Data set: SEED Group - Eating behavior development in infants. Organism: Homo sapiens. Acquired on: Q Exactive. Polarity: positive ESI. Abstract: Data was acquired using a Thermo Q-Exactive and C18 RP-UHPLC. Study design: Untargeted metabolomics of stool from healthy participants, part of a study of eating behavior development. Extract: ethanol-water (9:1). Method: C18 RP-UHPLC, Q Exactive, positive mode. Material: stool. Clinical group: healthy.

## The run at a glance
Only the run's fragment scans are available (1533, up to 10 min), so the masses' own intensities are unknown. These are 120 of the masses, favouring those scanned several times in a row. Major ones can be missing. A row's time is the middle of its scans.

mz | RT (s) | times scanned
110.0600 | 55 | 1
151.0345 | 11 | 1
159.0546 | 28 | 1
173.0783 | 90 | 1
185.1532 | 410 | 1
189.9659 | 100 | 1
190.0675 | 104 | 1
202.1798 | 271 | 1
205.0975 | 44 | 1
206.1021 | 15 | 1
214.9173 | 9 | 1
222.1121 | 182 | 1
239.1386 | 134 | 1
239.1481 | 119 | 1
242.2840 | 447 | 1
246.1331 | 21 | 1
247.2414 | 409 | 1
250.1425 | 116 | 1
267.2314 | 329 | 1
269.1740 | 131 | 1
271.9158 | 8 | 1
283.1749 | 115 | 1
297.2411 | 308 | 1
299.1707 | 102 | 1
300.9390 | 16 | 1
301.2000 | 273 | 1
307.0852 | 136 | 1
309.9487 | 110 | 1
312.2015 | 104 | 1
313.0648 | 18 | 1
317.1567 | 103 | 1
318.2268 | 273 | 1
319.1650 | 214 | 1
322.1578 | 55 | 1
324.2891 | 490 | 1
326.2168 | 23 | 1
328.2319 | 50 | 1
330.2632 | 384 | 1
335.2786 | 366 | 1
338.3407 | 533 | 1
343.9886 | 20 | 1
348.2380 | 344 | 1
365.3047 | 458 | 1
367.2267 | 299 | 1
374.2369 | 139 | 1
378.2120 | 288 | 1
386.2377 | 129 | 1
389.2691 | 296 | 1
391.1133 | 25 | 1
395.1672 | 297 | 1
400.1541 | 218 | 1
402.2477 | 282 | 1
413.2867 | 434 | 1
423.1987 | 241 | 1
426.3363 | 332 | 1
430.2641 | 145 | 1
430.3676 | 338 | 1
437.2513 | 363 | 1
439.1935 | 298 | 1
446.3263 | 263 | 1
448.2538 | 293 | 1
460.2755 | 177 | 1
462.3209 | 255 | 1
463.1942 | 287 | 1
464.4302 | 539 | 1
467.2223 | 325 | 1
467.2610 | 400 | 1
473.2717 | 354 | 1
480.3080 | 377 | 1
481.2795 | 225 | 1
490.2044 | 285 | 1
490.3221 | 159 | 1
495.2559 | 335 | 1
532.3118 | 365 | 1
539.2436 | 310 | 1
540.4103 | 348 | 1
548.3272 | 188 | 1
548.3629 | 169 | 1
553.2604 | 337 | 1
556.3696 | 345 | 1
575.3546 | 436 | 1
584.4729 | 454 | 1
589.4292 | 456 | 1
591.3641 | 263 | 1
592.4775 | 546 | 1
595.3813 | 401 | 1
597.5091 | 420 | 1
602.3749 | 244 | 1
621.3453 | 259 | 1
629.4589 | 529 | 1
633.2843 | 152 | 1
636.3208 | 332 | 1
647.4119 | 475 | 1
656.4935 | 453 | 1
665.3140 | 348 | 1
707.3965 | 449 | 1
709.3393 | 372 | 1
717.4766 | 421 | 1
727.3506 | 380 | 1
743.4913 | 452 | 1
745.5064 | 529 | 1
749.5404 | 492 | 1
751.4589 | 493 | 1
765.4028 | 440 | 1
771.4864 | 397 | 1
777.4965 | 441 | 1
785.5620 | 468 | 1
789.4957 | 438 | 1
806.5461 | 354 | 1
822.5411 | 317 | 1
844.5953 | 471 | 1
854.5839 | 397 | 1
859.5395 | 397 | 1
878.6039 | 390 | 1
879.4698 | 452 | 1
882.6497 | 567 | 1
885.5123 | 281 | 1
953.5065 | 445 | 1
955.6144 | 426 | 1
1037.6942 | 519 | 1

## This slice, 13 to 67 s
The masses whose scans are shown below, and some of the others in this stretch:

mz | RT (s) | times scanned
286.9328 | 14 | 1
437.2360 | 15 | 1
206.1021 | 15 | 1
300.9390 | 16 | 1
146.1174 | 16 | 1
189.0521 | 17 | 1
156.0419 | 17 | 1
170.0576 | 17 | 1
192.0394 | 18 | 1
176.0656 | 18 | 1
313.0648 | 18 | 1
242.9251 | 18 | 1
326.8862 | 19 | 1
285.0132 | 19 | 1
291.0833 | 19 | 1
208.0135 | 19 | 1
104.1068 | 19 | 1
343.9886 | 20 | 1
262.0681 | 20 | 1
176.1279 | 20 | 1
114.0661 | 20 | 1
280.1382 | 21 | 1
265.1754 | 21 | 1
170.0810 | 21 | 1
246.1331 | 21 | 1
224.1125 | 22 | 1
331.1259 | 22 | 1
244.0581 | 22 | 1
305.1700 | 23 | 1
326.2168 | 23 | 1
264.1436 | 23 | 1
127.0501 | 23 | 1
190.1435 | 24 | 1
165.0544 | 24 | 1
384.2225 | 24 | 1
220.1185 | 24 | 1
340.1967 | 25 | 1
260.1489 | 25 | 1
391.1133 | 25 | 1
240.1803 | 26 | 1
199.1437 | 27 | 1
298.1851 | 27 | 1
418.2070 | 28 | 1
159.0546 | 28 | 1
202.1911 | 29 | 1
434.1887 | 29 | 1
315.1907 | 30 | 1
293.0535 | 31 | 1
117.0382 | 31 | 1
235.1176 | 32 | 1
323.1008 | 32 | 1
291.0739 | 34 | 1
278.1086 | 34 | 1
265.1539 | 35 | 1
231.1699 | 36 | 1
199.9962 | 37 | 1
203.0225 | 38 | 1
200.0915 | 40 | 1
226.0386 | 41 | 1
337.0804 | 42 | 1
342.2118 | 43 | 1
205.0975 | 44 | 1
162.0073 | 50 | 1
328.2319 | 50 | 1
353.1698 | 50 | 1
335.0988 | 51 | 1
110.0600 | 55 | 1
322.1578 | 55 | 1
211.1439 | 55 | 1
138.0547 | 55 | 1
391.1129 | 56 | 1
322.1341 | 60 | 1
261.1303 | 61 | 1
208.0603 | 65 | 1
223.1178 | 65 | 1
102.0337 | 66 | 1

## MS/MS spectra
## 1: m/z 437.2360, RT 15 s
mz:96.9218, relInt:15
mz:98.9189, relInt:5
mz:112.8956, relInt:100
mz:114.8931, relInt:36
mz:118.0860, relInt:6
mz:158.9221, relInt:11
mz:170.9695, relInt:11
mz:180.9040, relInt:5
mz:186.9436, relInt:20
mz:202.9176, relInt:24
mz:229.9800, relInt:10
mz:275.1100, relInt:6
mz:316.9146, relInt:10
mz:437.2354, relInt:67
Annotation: Best ion formula, uncertain: C18H38NaO10+. This ion alone may not settle the call. Much of the strong signal is not assigned to this ion.

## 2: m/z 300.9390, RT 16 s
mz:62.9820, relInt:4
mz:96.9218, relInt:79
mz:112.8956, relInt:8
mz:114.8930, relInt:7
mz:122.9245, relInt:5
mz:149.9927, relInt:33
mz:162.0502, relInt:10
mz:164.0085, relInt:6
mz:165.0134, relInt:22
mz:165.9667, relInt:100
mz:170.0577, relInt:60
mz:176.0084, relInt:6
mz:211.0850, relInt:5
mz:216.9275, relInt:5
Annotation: Likely inorganic or metal-containing ion. Confidence 0.80.

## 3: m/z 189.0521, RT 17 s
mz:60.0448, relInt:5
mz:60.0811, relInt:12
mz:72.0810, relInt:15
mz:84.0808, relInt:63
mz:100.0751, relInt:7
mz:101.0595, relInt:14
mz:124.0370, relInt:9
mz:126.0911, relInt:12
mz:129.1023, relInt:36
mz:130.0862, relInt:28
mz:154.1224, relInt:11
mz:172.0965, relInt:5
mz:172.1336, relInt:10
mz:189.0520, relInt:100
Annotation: Low-mass fragments fit 84.0808 C5H10N+, 72.0810 C4H10N+, 60.0811 C3H10N+, 60.0448 C2H6NO+. Possible markers: 84.0808 (lysine or pipecolate immonium). Formula: undetermined. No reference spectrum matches.

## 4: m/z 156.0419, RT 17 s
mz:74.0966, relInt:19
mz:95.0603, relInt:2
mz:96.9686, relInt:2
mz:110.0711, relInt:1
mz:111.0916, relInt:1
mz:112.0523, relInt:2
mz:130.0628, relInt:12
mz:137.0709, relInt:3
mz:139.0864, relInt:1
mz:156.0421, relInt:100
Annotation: Mass differences fit CO2 to 112.0523. Formula: undetermined. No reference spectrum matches.

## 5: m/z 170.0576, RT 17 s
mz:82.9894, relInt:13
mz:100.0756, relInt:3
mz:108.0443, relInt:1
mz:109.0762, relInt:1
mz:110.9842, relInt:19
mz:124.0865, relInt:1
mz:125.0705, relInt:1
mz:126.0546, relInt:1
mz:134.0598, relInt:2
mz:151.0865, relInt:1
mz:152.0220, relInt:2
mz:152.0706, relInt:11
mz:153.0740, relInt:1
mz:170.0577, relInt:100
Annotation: Mass differences fit C3H9N to 110.9842. Ion C6H13KNO2+, likely [M+K]+ of C6H13NO2; structure open. This ion alone may not settle the call. Confidence 0.84.

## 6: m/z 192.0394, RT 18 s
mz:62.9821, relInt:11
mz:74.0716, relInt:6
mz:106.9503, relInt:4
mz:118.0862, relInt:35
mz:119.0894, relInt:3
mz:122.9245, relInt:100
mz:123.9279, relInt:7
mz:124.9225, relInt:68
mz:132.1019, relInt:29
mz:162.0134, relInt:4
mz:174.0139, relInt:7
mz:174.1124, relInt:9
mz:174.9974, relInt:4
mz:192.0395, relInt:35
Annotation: Formula: undetermined. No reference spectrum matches.

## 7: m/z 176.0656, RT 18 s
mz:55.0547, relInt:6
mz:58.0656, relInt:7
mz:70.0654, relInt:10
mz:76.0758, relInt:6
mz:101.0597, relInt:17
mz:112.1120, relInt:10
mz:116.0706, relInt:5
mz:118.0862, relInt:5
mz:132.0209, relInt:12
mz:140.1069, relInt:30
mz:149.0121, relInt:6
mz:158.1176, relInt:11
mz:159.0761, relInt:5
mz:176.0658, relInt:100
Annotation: Comes out with scan 5, and together they fit one molecule, C6H13NO2, as [M+K]+ there and [M+2Na-H]+ here. Without that clue: Low-mass fragments fit 76.0758 C3H10NO+. Formula: undetermined. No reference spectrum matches.

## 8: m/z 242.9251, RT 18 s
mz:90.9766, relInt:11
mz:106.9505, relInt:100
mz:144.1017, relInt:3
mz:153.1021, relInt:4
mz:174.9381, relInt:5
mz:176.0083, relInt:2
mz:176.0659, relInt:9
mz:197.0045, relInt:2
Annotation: Likely inorganic or metal-containing ion. Confidence 0.80.

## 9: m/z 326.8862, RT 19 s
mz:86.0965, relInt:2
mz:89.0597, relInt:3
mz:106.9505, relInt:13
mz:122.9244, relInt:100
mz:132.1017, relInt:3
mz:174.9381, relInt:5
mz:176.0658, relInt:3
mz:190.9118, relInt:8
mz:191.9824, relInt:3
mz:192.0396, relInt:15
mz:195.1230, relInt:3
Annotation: Likely inorganic or metal-containing ion. Confidence 0.80.

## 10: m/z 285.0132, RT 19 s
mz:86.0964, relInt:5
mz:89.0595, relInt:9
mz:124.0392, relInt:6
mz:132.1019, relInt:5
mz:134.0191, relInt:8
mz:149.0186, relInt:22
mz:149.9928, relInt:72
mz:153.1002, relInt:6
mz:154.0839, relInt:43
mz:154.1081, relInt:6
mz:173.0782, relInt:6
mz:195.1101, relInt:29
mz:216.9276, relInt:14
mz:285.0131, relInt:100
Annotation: Formula: undetermined. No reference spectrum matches.

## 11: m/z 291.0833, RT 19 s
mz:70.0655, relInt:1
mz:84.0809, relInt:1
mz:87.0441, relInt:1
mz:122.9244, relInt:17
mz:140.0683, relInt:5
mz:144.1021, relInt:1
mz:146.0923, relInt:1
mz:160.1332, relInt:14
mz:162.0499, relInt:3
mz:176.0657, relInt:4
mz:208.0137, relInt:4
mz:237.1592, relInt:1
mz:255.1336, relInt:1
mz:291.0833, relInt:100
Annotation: Low-mass fragments fit 87.0441 C4H7O2+, 84.0809 C5H10N+, 70.0655 C4H8N+. Formula: undetermined. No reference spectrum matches.

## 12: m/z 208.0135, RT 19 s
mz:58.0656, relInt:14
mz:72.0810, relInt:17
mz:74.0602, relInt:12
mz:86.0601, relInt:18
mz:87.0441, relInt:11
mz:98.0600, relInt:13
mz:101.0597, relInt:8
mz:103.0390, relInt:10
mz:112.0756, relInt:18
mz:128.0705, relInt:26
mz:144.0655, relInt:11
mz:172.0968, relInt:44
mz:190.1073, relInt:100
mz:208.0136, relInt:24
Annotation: Likely inorganic or metal-containing ion. A better scan would help confirm this. Confidence 0.78.

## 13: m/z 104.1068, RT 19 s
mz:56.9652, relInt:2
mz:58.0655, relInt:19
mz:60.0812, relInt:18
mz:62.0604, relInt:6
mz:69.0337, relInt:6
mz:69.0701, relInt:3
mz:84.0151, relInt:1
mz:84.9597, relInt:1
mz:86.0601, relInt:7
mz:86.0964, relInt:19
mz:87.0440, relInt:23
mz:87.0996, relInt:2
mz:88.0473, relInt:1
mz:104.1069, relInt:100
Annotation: Mass differences fit H2O to 86.0964, H2O + NH3 to 69.0701, C3H6 to 62.0604, C2H6O to 58.0655. Ion formula C5H14NO+; adduct and structure open. Confidence 1.00.

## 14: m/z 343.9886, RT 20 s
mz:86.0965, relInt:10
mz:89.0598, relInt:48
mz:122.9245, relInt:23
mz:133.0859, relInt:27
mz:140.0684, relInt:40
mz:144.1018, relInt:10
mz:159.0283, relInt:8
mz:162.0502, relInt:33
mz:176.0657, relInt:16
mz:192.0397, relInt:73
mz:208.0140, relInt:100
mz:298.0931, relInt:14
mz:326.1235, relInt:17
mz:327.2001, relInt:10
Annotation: Low-mass fragments fit 89.0598 C4H9O2+, 86.0965 C5H12N+. Possible markers: 89.0598 (polyethylene glycol unit). Formula: undetermined. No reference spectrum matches.

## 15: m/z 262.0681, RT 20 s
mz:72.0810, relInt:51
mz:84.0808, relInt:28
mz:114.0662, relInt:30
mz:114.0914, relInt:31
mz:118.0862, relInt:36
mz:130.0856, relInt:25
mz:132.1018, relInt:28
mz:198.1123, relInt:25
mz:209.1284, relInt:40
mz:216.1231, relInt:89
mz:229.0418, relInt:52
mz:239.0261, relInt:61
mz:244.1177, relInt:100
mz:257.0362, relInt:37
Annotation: Best ion formula, uncertain: C8H17KNO6+. This ion alone may not settle the call.

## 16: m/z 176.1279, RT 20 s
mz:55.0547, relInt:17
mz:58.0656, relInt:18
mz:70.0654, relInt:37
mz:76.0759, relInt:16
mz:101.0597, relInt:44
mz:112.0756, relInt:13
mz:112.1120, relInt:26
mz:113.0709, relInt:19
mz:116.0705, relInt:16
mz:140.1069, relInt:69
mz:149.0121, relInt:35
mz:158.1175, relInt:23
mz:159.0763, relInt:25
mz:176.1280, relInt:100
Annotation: Mass differences fit H2O to 158.1175, 2 H2O to 140.1069, CH2O2 + H2O to 112.1120. Tentatively 5-(2-hydroxypropylamino)pentanoic acid, CC(O)CNCCCCC(=O)O (C8H17NO3, [M+H]+). Confidence 0.60.
Possible structures for C8H17NO3 [M+H]+ (probability):
- 5-(2-hydroxypropylamino)pentanoic acid, CC(O)CNCCCCC(=O)O: 0.60
- 5-(3-hydroxypropylamino)pentanoic acid, O=C(O)CCCCNCCCO: 0.09
- other: 0.31

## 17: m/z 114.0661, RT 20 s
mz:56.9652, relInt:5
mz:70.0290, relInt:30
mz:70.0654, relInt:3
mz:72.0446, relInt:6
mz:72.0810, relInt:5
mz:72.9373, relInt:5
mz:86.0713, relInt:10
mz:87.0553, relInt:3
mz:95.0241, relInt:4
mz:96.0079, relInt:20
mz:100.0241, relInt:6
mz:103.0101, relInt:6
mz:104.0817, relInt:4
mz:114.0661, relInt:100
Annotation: Mass differences fit HCN to 87.0553, CO to 86.0713. Ion C4H8N3O+, likely [M+H]+ of C4H7N3O; structure open.

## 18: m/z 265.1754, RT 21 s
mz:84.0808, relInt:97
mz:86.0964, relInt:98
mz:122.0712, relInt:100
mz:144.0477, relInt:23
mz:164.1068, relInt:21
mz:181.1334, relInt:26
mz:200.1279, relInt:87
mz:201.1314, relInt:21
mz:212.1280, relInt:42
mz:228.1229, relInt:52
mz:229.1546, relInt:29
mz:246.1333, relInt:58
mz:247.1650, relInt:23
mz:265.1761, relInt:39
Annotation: Mass differences fit H2O to 247.1650, 2 H2O to 229.1546. Ion C11H25N2O5+, likely [M+H]+ of C11H24N2O5; structure open. Confidence 0.93. Class: Organooxygen compounds.
Possible structures for C11H24N2O5 [M+H]+ (probability):
- NCCCCCNCC(=O)C(O)C(O)C(O)CO (in silico): 0.11
- NCCCCCNC(C=O)C(O)C(O)C(O)CO (in silico): 0.03
- other: 0.86

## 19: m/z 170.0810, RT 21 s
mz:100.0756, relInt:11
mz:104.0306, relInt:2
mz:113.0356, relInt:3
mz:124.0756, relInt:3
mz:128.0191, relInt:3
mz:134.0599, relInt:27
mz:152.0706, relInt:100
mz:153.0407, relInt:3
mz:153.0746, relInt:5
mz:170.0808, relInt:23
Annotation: Ion C8H12NO3+, likely [M+H]+ of C8H11NO3; structure open. Confidence 0.97. Class: Pyridines and derivatives.
Possible structures for C8H11NO3 [M+H]+ (probability):
- pyridoxine, Cc1ncc(CO)c(CO)c1O: 0.39
- other: 0.61

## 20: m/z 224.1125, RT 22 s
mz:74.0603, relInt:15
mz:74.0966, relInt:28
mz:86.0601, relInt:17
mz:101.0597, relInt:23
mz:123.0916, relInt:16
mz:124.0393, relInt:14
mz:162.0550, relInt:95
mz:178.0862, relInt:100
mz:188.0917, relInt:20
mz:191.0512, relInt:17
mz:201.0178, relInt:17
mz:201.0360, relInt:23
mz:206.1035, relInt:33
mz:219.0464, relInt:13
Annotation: Mass differences fit H2O to 206.1035, 2 H2O to 188.0917. Ion formula C8H18NO6+; adduct and structure open. A better scan would help confirm this.

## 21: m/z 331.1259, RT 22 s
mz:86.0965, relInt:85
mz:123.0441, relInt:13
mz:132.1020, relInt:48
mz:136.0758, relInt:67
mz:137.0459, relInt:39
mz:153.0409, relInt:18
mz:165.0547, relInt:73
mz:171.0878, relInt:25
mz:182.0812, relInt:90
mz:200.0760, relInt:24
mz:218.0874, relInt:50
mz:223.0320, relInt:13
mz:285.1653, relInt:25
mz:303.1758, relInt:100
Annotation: Best ion formula, uncertain: C15H20N2NaO5+. A better scan would help confirm this. Confidence 0.72.

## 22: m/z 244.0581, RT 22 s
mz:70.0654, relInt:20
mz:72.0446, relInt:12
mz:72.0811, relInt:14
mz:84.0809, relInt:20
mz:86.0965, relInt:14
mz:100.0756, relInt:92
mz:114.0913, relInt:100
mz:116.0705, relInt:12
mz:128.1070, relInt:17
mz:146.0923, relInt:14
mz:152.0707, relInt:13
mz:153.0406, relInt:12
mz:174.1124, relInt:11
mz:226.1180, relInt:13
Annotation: Low-mass fragments fit 152.0707 C8H10NO2+, 86.0965 C5H12N+, 84.0809 C5H10N+, 72.0811 C4H10N+, 70.0654 C4H8N+. Possible markers: 84.0809 (lysine or pipecolate immonium), 70.0654 (proline immonium). Candidate ion formulas, none certain: C6H15NO7P+ 0.13. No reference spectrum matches.

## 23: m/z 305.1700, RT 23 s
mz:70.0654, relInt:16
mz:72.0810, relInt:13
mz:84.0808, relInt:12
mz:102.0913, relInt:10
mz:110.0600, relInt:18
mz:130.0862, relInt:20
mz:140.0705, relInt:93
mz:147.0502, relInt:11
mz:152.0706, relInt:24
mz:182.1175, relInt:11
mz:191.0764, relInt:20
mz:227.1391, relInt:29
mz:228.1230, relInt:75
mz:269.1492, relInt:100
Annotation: Assigned ions: 269.1492 C13H21N2O4+, 228.1230 C11H18NO4+, 140.0705 C7H10NO2+. Best ion formula, uncertain: C13H25N2O6+. Confidence 0.86.

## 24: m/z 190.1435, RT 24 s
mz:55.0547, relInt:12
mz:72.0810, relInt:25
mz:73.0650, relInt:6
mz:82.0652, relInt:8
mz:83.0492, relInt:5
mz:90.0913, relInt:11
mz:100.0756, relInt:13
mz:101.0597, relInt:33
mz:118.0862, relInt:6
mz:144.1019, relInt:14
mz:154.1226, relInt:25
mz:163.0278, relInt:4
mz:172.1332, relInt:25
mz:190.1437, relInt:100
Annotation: Ion C9H20NO3+, likely [M+H]+ of C9H19NO3; structure open. Confidence 0.98.
Possible structures for C9H19NO3 [M+H]+ (probability):
- CC(O)C(C)NCCCCC(=O)O (in silico): 0.08
- 5-(4-hydroxybutylamino)pentanoic acid, O=C(O)CCCCNCCCCO: 0.07
- other: 0.85

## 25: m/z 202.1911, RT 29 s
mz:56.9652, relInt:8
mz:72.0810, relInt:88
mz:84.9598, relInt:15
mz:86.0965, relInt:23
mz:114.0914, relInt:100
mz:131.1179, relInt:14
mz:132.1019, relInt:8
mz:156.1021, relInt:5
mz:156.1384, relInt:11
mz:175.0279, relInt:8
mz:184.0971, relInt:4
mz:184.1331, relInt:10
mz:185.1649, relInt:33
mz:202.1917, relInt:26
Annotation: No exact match. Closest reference: N1-Acetylspermidine, CC(=O)NCCCNCCCCN ([M+H]+ 188.1757), shifted by +14.0157 (+CH2). Likely C10H23N3O, observed as [M+H]+. Reads as one more CH2 (methylated form or homolog). Treat the relationship as a lead only.

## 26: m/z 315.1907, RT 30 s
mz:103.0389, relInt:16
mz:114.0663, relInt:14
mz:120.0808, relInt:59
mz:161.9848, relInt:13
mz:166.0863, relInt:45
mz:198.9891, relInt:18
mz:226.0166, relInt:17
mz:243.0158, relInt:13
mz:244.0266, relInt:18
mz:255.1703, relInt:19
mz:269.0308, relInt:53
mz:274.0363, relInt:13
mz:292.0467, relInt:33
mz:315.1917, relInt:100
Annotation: Mass differences fit C2H4O2 to 255.1703. Best ion formula, uncertain: C15H27N2O5+. A better scan would help confirm this. Confidence 0.70.
Possible structures for C15H26N2O5 [M+H]+ (probability):
- CC(C)C(NC(=O)OC(C)(C)C)C(=O)N1CCCC1C(=O)O: 0.24
- other: 0.76

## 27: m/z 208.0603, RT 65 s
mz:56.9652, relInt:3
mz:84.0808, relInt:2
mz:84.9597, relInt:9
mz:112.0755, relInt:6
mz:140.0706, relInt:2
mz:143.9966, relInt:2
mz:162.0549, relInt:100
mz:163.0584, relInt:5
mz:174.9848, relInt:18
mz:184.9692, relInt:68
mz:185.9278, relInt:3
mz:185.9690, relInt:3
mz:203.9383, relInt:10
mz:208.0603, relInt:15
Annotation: Ion C10H10NO4+, likely [M+H]+ of C10H9NO4; structure open. Confidence 0.93.
Possible structures for C10H9NO4 [M+H]+ (probability):
- 2-(6-hydroxy-2-oxo-1,3-dihydroindol-3-yl)acetic acid, O=C(O)CC1C(=O)Nc2cc(O)ccc21: 0.15
- 2-(5-hydroxy-2-oxo-1,3-dihydroindol-3-yl)acetic acid, O=C(O)CC1C(=O)Nc2ccc(O)cc21 (in silico): 0.07
- 2-(7-hydroxy-2-oxo-1,3-dihydroindol-3-yl)acetic acid, O=C(O)CC1C(=O)Nc2c(O)cccc21: 0.04
- other: 0.74

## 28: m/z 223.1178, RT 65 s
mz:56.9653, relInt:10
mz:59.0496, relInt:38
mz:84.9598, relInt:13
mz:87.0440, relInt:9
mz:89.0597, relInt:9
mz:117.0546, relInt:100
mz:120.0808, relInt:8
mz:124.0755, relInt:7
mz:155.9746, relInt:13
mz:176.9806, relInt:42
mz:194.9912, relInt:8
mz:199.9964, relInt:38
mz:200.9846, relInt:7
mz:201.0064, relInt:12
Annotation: Ion C9H19O6+, likely [M+H]+ of C9H18O6; structure open. Confidence 0.98.
Possible structures for C9H18O6 [M+H]+ (probability):
- methyl 2-[2-[2-(2-hydroxyethoxy)ethoxy]ethoxy]acetate, COC(=O)COCCOCCOCCO: 0.08
- 2-[2-(2-hydroxyethoxy)ethoxy]ethyl 2-methoxyacetate, COCC(=O)OCCOCCOCCO: 0.06
- other: 0.86

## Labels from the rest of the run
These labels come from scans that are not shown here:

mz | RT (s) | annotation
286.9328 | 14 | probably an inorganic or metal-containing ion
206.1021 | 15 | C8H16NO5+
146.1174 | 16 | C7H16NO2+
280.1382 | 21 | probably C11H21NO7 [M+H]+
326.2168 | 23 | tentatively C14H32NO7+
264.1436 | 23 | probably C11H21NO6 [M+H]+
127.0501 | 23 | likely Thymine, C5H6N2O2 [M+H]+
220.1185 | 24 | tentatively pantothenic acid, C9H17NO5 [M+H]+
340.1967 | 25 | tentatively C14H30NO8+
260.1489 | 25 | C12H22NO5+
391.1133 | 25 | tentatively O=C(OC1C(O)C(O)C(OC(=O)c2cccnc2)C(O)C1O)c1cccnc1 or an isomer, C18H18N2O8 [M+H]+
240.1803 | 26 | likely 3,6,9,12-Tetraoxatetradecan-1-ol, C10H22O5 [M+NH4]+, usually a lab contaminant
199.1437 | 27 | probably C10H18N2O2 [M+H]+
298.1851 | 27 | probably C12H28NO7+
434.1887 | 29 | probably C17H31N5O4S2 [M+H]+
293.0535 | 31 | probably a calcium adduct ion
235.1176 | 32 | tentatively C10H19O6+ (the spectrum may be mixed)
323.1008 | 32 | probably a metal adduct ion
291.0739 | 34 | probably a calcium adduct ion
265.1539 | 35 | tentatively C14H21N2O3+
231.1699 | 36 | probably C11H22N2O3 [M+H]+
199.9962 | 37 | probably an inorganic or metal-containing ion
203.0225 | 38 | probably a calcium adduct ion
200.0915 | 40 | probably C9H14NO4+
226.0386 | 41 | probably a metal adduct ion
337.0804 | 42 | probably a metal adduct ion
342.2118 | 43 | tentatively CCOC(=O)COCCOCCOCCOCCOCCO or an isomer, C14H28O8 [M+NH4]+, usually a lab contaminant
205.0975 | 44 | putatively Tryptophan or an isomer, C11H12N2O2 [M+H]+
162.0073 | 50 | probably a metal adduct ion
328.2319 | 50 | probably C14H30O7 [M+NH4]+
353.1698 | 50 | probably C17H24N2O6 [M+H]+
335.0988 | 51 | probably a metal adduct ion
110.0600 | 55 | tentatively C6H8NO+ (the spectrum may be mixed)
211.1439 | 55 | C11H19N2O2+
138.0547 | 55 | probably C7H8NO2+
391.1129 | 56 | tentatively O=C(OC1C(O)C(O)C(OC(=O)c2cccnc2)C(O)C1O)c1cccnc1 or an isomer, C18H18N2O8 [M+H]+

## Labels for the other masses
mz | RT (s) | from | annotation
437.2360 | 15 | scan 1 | tentatively C18H38NaO10+ (the spectrum may be mixed)
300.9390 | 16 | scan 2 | probably an inorganic or metal-containing ion
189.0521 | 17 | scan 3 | unassigned
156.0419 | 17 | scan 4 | unassigned
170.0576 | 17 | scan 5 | probably C6H13NO2 [M+K]+
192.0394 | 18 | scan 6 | unassigned
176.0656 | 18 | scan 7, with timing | probably [M+2Na-H]+ of the molecule that gives 170.0576 (C6H13NO2)
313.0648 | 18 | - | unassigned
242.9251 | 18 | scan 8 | probably an inorganic or metal-containing ion
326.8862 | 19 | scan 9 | probably an inorganic or metal-containing ion
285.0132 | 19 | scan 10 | unassigned
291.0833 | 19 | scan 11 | unassigned
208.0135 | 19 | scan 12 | probably an inorganic or metal-containing ion
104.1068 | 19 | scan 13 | C5H14NO+
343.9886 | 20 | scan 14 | unassigned
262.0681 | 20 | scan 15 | tentatively C8H17KNO6+
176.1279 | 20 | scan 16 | tentatively 5-(2-hydroxypropylamino)pentanoic acid, C8H17NO3 [M+H]+
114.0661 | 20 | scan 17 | probably C4H7N3O [M+H]+
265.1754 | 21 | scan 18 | probably C11H24N2O5 [M+H]+
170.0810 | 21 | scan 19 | probably C8H11NO3 [M+H]+
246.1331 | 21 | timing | probably [M+H-H2O]+ of the molecule that gives 264.1436 (C11H21NO6)
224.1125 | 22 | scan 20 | probably C8H18NO6+
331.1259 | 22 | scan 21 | tentatively C15H20N2NaO5+
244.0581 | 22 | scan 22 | unassigned
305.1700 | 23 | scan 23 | tentatively C13H25N2O6+
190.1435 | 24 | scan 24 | probably C9H19NO3 [M+H]+
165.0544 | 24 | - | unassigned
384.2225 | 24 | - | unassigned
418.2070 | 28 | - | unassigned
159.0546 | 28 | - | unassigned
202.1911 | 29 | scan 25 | probably C10H23N3O [M+H]+
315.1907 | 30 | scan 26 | tentatively C15H27N2O5+
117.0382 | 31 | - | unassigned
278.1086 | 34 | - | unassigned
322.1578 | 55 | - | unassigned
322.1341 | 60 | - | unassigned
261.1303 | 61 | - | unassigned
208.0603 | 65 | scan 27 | probably C10H9NO4 [M+H]+
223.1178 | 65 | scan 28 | probably C9H18O6 [M+H]+
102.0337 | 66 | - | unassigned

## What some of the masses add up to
- At 17 s, 2 masses probably come from one molecule, C6H13NO2: 170.0576 [M+K]+ and 176.0656 [M+2Na-H]+.
- At 23 s, 2 masses probably come from one molecule, C11H21NO6: 264.1436 [M+H]+ and 246.1331 [M+H-H2O]+.